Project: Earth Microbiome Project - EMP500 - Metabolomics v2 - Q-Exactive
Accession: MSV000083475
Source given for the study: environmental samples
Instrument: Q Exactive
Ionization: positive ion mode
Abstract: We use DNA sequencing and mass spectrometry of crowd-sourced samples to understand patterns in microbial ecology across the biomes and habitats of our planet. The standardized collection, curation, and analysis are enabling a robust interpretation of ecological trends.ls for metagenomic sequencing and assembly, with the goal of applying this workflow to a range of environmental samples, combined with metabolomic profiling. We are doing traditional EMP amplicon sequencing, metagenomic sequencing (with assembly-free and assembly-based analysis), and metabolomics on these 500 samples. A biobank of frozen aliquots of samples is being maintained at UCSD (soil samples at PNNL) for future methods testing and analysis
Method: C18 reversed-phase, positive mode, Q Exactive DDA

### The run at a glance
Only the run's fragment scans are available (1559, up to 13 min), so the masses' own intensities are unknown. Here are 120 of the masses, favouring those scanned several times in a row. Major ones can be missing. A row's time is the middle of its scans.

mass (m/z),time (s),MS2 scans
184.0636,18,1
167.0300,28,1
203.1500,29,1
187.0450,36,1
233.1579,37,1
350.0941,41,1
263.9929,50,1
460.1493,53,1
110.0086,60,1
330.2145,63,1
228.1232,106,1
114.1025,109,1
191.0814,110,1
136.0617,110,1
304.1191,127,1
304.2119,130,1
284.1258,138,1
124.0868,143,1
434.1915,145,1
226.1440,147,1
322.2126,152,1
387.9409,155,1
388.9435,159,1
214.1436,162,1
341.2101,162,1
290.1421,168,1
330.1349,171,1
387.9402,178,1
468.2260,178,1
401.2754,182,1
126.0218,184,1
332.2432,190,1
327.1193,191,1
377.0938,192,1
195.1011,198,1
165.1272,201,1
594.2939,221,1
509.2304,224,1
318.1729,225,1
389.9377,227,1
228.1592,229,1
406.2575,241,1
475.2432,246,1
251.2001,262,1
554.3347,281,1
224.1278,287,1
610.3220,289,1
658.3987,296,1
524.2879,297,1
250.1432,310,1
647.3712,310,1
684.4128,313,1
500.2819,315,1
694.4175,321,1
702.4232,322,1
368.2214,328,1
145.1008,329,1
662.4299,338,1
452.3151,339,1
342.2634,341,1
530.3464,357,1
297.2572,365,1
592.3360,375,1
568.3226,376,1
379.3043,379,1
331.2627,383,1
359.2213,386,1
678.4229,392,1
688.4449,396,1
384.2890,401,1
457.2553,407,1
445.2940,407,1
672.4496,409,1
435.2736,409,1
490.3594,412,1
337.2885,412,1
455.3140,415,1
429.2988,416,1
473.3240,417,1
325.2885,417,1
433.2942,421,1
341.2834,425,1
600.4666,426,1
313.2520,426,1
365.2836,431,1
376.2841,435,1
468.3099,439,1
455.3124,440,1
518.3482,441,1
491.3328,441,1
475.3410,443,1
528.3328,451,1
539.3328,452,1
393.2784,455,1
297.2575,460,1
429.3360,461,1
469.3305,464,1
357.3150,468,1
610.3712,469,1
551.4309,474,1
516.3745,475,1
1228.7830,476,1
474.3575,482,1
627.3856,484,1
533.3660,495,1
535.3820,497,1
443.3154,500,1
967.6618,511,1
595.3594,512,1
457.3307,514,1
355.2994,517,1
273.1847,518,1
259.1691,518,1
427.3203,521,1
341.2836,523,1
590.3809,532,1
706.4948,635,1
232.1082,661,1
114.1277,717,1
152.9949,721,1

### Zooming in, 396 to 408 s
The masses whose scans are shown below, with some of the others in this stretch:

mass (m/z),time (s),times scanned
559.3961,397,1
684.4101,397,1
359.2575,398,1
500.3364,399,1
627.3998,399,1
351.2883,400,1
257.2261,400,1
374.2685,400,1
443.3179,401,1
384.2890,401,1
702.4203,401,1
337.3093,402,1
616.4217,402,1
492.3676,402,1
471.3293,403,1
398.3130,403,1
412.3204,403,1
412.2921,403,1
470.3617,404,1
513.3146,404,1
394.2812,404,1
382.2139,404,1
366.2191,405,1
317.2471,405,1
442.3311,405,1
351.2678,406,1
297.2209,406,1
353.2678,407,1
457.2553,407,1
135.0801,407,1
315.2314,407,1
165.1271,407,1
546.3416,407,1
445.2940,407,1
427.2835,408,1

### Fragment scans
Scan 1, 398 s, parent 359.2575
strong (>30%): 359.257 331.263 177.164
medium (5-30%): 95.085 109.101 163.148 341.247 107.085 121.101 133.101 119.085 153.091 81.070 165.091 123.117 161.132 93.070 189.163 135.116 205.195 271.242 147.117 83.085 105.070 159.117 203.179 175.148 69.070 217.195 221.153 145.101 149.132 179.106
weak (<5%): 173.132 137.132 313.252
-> The ion is C23H35O3+.
Assigned peaks:
- 69.070 C5H9+
- 81.070 C6H9+
- 83.085 C6H11+
- 93.070 C7H9+
- 95.085 C7H11+
- 105.070 C8H9+
- 107.085 C8H11+
- 109.101 C8H13+
- 119.085 C9H11+
- 137.132 C10H17+
- 145.101 C11H13+
- 147.117 C11H15+
- 149.132 C11H17+
- 153.091 C9H13O2+
- 159.117 C12H15+
- 161.132 C12H17+
- 163.148 C12H19+
- 165.091 C10H13O2+
- 173.132 C13H17+
- 175.148 C13H19+
- 177.164 C13H21+
- 179.106 C11H15O2+
- 189.163 C14H21+
- 203.179 C15H23+
- 205.195 C15H25+
- 217.195 C16H25+
- 221.153 C14H21O2+
- 271.242 C20H31+ (C3H4O3 lost)
- 313.252 C22H33O+ (CH2O2 lost)
- 331.263 C22H35O2+ (CO lost)
- 341.247 C23H33O2+ (H2O lost)
- 359.257 precursor

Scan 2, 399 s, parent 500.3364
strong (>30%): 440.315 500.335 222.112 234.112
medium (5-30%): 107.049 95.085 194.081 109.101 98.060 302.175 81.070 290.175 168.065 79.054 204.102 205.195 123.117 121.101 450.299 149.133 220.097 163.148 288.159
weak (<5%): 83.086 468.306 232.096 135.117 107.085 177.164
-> The ion is C30H46NO5+.
Assigned peaks:
- 79.054 C6H7+
- 81.070 C6H9+
- 83.086 C6H11+
- 95.085 C7H11+
- 98.060 C5H8NO+
- 107.049 C7H7O+
- 107.085 C8H11+
- 109.101 C8H13+
- 149.133 C11H17+
- 163.148 C12H19+
- 168.065 C8H10NO3+
- 177.164 C13H21+
- 194.081 C10H12NO3+
- 204.102 C12H14NO2+
- 205.195 C15H25+
- 220.097 C12H14NO3+
- 222.112 C12H16NO3+
- 232.096 C13H14NO3+
- 234.112 C13H16NO3+
- 288.159 C17H22NO3+
- 290.175 C17H24NO3+
- 302.175 C18H24NO3+
- 440.315 C28H42NO3+ (C2H4O2 lost)
- 450.299 C29H40NO3+
- 500.335 precursor

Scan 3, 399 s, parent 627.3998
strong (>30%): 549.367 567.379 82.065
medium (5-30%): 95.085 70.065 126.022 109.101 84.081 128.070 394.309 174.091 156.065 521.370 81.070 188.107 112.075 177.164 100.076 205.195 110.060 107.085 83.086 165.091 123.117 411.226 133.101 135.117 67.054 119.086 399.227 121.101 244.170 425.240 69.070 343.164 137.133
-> Precursor loses C2H4O2 to 567.379. Fragments with one fitting formula: 156.065 C7H10NO3+, 137.133 C10H17+, 128.070 C6H10NO2+, 119.086 C9H11+, 112.075 C6H10NO+, 110.060 C6H8NO+, 109.101 C8H13+, 107.085 C8H11+, 100.076 C5H10NO+, 95.085 C7H11+, 84.081 C5H10N+, 83.086 C6H11+, 82.065 C5H8N+, 81.070 C6H9+, 70.065 C4H8N+, 69.070 C5H9+, 67.054 C5H7+. Possible markers: 84.081 (lysine or pipecolate immonium), 70.065 (proline immonium). Candidate ion formulas, none certain: C36H55N2O7+, score 0.37. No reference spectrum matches.

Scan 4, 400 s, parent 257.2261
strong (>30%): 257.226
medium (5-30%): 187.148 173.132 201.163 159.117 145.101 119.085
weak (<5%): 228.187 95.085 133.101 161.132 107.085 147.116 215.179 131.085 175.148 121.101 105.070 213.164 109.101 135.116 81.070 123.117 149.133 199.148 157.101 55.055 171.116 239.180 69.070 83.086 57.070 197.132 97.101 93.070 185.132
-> The ion is C19H29+.
Assigned peaks:
- 55.055 C4H7+
- 57.070 C4H9+
- 69.070 C5H9+
- 81.070 C6H9+
- 83.086 C6H11+
- 93.070 C7H9+
- 95.085 C7H11+
- 97.101 C7H13+
- 105.070 C8H9+
- 107.085 C8H11+
- 109.101 C8H13+
- 119.085 C9H11+
- 131.085 C10H11+
- 145.101 C11H13+
- 147.116 C11H15+
- 149.133 C11H17+
- 157.101 C12H13+
- 159.117 C12H15+ (C7H14 lost)
- 161.132 C12H17+ (C7H12 lost)
- 171.116 C13H15+ (C6H14 lost)
- 173.132 C13H17+ (C6H12 lost)
- 175.148 C13H19+ (C6H10 lost)
- 185.132 C14H17+ (C5H12 lost)
- 187.148 C14H19+ (C5H10 lost)
- 199.148 C15H19+ (C4H10 lost)
- 201.163 C15H21+ (C4H8 lost)
- 213.164 C16H21+ (C3H8 lost)
- 215.179 C16H23+ (C3H6 lost)
- 228.187 C17H24+•
- 257.226 precursor

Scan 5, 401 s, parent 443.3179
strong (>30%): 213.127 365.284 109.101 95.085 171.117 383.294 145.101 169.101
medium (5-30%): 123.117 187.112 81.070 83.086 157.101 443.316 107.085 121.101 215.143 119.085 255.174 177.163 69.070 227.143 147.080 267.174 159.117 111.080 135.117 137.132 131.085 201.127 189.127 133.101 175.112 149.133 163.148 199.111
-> Fragments with one fitting formula: 171.117 C13H15+, 169.101 C13H13+, 163.148 C12H19+, 159.117 C12H15+, 157.101 C12H13+, 149.133 C11H17+, 145.101 C11H13+, 137.132 C10H17+, 131.085 C10H11+, 119.085 C9H11+, 111.080 C7H11O+, 109.101 C8H13+, 107.085 C8H11+, 95.085 C7H11+, 83.086 C6H11+, 81.070 C6H9+, 69.070 C5H9+. No confident formula. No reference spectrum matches.

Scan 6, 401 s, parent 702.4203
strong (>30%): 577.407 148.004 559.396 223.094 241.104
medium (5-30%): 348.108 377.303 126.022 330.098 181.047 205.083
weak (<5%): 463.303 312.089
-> Candidate ion formulas, none certain: C34H65NNaO10S+, score 0.24. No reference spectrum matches.

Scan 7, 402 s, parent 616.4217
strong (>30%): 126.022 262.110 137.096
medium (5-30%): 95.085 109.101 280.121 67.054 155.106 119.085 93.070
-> Fragments with one fitting formula: 155.106 C9H15O2+, 137.096 C9H13O+, 119.085 C9H11+, 109.101 C8H13+, 95.085 C7H11+, 93.070 C7H9+, 67.054 C5H7+. Candidate ion formulas, none certain: C33H62NO7S+, score 0.09. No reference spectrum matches.

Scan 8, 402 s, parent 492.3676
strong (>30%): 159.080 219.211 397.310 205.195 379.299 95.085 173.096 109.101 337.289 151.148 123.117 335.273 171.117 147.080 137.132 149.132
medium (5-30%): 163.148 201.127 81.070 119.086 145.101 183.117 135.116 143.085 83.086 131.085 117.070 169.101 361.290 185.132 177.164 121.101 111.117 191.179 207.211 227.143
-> [M+NH4]+ of C29H46O5; a weak lead is CCC1(C)CCCC2(C)C1CCC1(C)C2CC(OC(C)=O)C23CC(O)C2C(C(C)=O)C(O)CC13 or something close to it.
Assigned peaks:
- 81.070 C6H9+
- 83.086 C6H11+
- 95.085 C7H11+
- 109.101 C8H13+
- 111.117 C8H15+
- 117.070 C9H9+
- 119.086 C9H11+
- 131.085 C10H11+
- 137.132 C10H17+
- 143.085 C11H11+
- 145.101 C11H13+
- 147.080 C10H11O+
- 149.132 C11H17+
- 151.148 C11H19+
- 159.080 C11H11O+
- 163.148 C12H19+
- 169.101 C13H13+
- 171.117 C13H15+
- 173.096 C12H13O+
- 177.164 C13H21+
- 183.117 C14H15+
- 185.132 C14H17+
- 191.179 C14H23+
- 201.127 C14H17O+
- 205.195 C15H25+
- 207.211 C15H27+
- 219.211 C16H27+
- 227.143 C16H19O+
- 379.299 C27H39O+
- 397.310 C27H41O2+

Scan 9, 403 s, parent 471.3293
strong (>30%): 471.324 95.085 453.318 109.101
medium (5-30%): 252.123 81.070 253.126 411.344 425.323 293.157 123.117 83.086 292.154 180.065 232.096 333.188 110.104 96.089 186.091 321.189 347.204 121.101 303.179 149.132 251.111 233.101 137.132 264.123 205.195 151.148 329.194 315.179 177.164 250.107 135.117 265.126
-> Precursor loses H2O to 453.318, CH2O2 to 425.323. Fragments with one fitting formula: 151.148 C11H19+, 149.132 C11H17+, 137.132 C10H17+, 109.101 C8H13+, 95.085 C7H11+, 83.086 C6H11+, 81.070 C6H9+. No confident formula. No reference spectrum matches.

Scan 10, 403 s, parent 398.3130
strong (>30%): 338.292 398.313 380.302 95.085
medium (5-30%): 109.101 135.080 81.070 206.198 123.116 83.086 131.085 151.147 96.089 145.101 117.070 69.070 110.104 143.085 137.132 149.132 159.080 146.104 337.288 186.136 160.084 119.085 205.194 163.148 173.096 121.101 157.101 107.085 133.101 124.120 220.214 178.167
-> The ion is C27H41O2+. The selected precursor is its M+1 isotope peak.

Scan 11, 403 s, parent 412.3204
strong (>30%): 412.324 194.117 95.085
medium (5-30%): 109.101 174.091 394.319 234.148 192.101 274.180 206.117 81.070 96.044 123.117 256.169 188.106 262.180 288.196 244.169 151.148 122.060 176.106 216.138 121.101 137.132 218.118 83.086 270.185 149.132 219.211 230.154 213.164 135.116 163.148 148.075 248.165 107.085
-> Candidate ion formulas, none certain: C27H42NO2+, score 0.90. Under C27H42NO2+: peaks explained: 288.196 C18H26NO2+, 274.180 C17H24NO2+, 270.185 C18H24NO+, 262.180 C16H24NO2+, 256.169 C17H22NO+, 248.165 C15H22NO2+, 244.169 C16H22NO+, 234.148 C14H20NO2+, 230.154 C15H20NO+, 219.211 C16H27+, 218.118 C13H16NO2+, 216.138 C14H18NO+, 213.164 C16H21+, 206.117 C12H16NO2+, 194.117 C11H16NO2+, 192.101 C11H14NO2+, 188.106 C12H14NO+, 176.106 C11H14NO+, 174.091 C11H12NO+, 163.148 C12H19+, 151.148 C11H19+, 149.132 C11H17+, 148.075 C9H10NO+, 137.132 C10H17+, 122.060 C7H8NO+, 109.101 C8H13+, 107.085 C8H11+, 96.044 C5H6NO+, 95.085 C7H11+, 83.086 C6H11+, 81.070 C6H9+. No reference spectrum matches.

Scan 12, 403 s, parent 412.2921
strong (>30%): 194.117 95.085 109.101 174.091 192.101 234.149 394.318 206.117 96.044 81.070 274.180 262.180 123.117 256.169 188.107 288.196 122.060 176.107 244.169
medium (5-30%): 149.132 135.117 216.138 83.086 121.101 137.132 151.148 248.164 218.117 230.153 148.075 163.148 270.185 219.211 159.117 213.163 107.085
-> Fragments with one fitting formula: 163.148 C12H19+, 159.117 C12H15+, 151.148 C11H19+, 149.132 C11H17+, 137.132 C10H17+, 122.060 C7H8NO+, 109.101 C8H13+, 107.085 C8H11+, 96.044 C5H6NO+, 95.085 C7H11+, 83.086 C6H11+, 81.070 C6H9+. No confident formula. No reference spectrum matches.

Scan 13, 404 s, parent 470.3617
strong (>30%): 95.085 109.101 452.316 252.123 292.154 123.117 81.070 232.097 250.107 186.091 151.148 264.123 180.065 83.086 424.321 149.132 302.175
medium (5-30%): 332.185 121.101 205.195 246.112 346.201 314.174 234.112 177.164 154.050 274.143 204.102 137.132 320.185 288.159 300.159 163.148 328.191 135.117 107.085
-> Tentative composition C30H48NO3+. This ion alone may not settle the call.
Assigned peaks:
- 81.070 C6H9+
- 83.086 C6H11+
- 95.085 C7H11+
- 107.085 C8H11+
- 109.101 C8H13+
- 137.132 C10H17+
- 149.132 C11H17+
- 151.148 C11H19+
- 154.050 C7H8NO3+
- 163.148 C12H19+
- 177.164 C13H21+
- 180.065 C9H10NO3+
- 186.091 C12H12NO+
- 204.102 C12H14NO2+
- 205.195 C15H25+
- 232.097 C13H14NO3+
- 234.112 C13H16NO3+
- 246.112 C14H16NO3+
- 274.143 C16H20NO3+
- 288.159 C17H22NO3+
- 300.159 C18H22NO3+
- 302.175 C18H24NO3+
- 314.174 C19H24NO3+
- 328.191 C20H26NO3+
- 424.321 C28H42NO2+ (C2H6O lost)

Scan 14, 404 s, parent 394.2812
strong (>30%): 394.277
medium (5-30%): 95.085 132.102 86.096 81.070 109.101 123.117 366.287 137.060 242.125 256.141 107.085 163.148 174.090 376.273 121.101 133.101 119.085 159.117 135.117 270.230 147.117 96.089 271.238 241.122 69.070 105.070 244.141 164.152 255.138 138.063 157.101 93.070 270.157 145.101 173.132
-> Precursor loses CO to 366.287. Fragments with one fitting formula: 173.132 C13H17+, 163.148 C12H19+, 159.117 C12H15+, 157.101 C12H13+, 147.117 C11H15+, 145.101 C11H13+, 132.102 C6H14NO2+, 119.085 C9H11+, 109.101 C8H13+, 107.085 C8H11+, 105.070 C8H9+, 95.085 C7H11+, 93.070 C7H9+, 86.096 C5H12N+, 81.070 C6H9+, 69.070 C5H9+. Possible markers: 86.096 (leucine or isoleucine immonium). No confident formula. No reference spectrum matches.

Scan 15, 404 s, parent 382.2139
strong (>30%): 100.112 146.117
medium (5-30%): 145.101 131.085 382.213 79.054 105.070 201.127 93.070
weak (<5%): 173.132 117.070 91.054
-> Candidate ion formulas, none certain: C20H33NO4P+, score 0.69; C21H33ClNO3+, score 0.08. Under C20H33NO4P+: fragment formulas: 201.127 C14H17O+, 173.132 C13H17+, 145.101 C11H13+, 131.085 C10H11+, 117.070 C9H9+, 105.070 C8H9+, 100.112 C6H14N+, 93.070 C7H9+, 91.054 C7H7+, 79.054 C6H7+. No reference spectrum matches.

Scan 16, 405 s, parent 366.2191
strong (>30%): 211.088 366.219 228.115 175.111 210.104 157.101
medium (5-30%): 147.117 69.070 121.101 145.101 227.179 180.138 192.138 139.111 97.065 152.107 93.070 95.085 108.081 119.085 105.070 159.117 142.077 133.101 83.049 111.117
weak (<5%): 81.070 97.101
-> Fragments with one fitting formula: 159.117 C12H15+, 157.101 C12H13+, 152.107 C9H14NO+, 147.117 C11H15+, 145.101 C11H13+, 139.111 C9H15O+, 119.085 C9H11+, 111.117 C8H15+, 108.081 C7H10N+, 105.070 C8H9+, 97.065 C6H9O+, 95.085 C7H11+, 93.070 C7H9+, 83.049 C5H7O+, 69.070 C5H9+. Candidate ion formulas, none certain: C21H33ClNO2+, score 0.22. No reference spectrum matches.

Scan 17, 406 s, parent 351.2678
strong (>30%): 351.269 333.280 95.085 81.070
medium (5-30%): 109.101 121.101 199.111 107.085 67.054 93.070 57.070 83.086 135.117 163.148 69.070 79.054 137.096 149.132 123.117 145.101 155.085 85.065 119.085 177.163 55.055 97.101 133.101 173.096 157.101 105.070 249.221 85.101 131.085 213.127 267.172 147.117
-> The ion is C25H35O+.
Assigned peaks:
- 55.055 C4H7+
- 57.070 C4H9+
- 67.054 C5H7+
- 69.070 C5H9+
- 79.054 C6H7+
- 81.070 C6H9+
- 83.086 C6H11+
- 85.065 C5H9O+
- 85.101 C6H13+
- 93.070 C7H9+
- 95.085 C7H11+
- 97.101 C7H13+
- 105.070 C8H9+
- 107.085 C8H11+
- 109.101 C8H13+
- 119.085 C9H11+
- 131.085 C10H11+
- 137.096 C9H13O+
- 145.101 C11H13+
- 147.117 C11H15+
- 149.132 C11H17+
- 155.085 C12H11+
- 157.101 C12H13+
- 163.148 C12H19+
- 173.096 C12H13O+
- 177.163 C13H21+
- 199.111 C14H15O+
- 213.127 C15H17O+
- 249.221 C17H29O+
- 351.269 precursor

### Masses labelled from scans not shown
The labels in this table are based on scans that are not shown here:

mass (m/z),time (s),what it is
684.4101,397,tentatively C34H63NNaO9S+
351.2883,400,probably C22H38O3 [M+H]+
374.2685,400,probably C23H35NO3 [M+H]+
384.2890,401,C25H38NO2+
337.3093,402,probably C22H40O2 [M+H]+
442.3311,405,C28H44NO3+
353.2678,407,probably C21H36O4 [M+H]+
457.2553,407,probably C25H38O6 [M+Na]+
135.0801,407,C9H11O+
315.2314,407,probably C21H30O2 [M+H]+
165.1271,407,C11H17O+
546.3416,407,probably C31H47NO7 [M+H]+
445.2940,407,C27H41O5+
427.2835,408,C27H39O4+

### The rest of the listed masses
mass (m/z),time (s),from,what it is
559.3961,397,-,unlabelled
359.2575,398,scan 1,C23H35O3+
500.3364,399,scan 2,C30H46NO5+
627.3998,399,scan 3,unlabelled
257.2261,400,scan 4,C19H29+
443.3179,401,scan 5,unlabelled
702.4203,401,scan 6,unlabelled
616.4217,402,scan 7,unlabelled
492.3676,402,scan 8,"tentatively CCC1(C)CCCC2(C)C1CCC1(C)C2CC(OC(C)=O)C23CC(O)C2C(C(C)=O)C(O)CC13 or an isomer, C29H46O5 [M+NH4]+"
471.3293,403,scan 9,unlabelled
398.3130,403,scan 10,perhaps an isotope peak of C27H41O2+
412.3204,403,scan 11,unlabelled
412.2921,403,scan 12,unlabelled
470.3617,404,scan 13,tentatively C30H48NO3+
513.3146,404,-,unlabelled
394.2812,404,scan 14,unlabelled
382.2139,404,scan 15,unlabelled
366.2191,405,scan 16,unlabelled
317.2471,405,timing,probably [M+H-2H2O]+ of the molecule that gives 353.2678 (C21H36O4)
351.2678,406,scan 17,C25H35O+
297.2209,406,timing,probably [M+H-H2O]+ of the molecule that gives 315.2314 (C21H30O2)

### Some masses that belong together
- At 407 s, 2 masses probably come from one molecule, C21H36O4: 353.2678 [M+H]+ and 317.2471 [M+H-2H2O]+.
- At 407 s, 2 masses probably come from one molecule, C21H30O2: 315.2314 [M+H]+ and 297.2209 [M+H-H2O]+.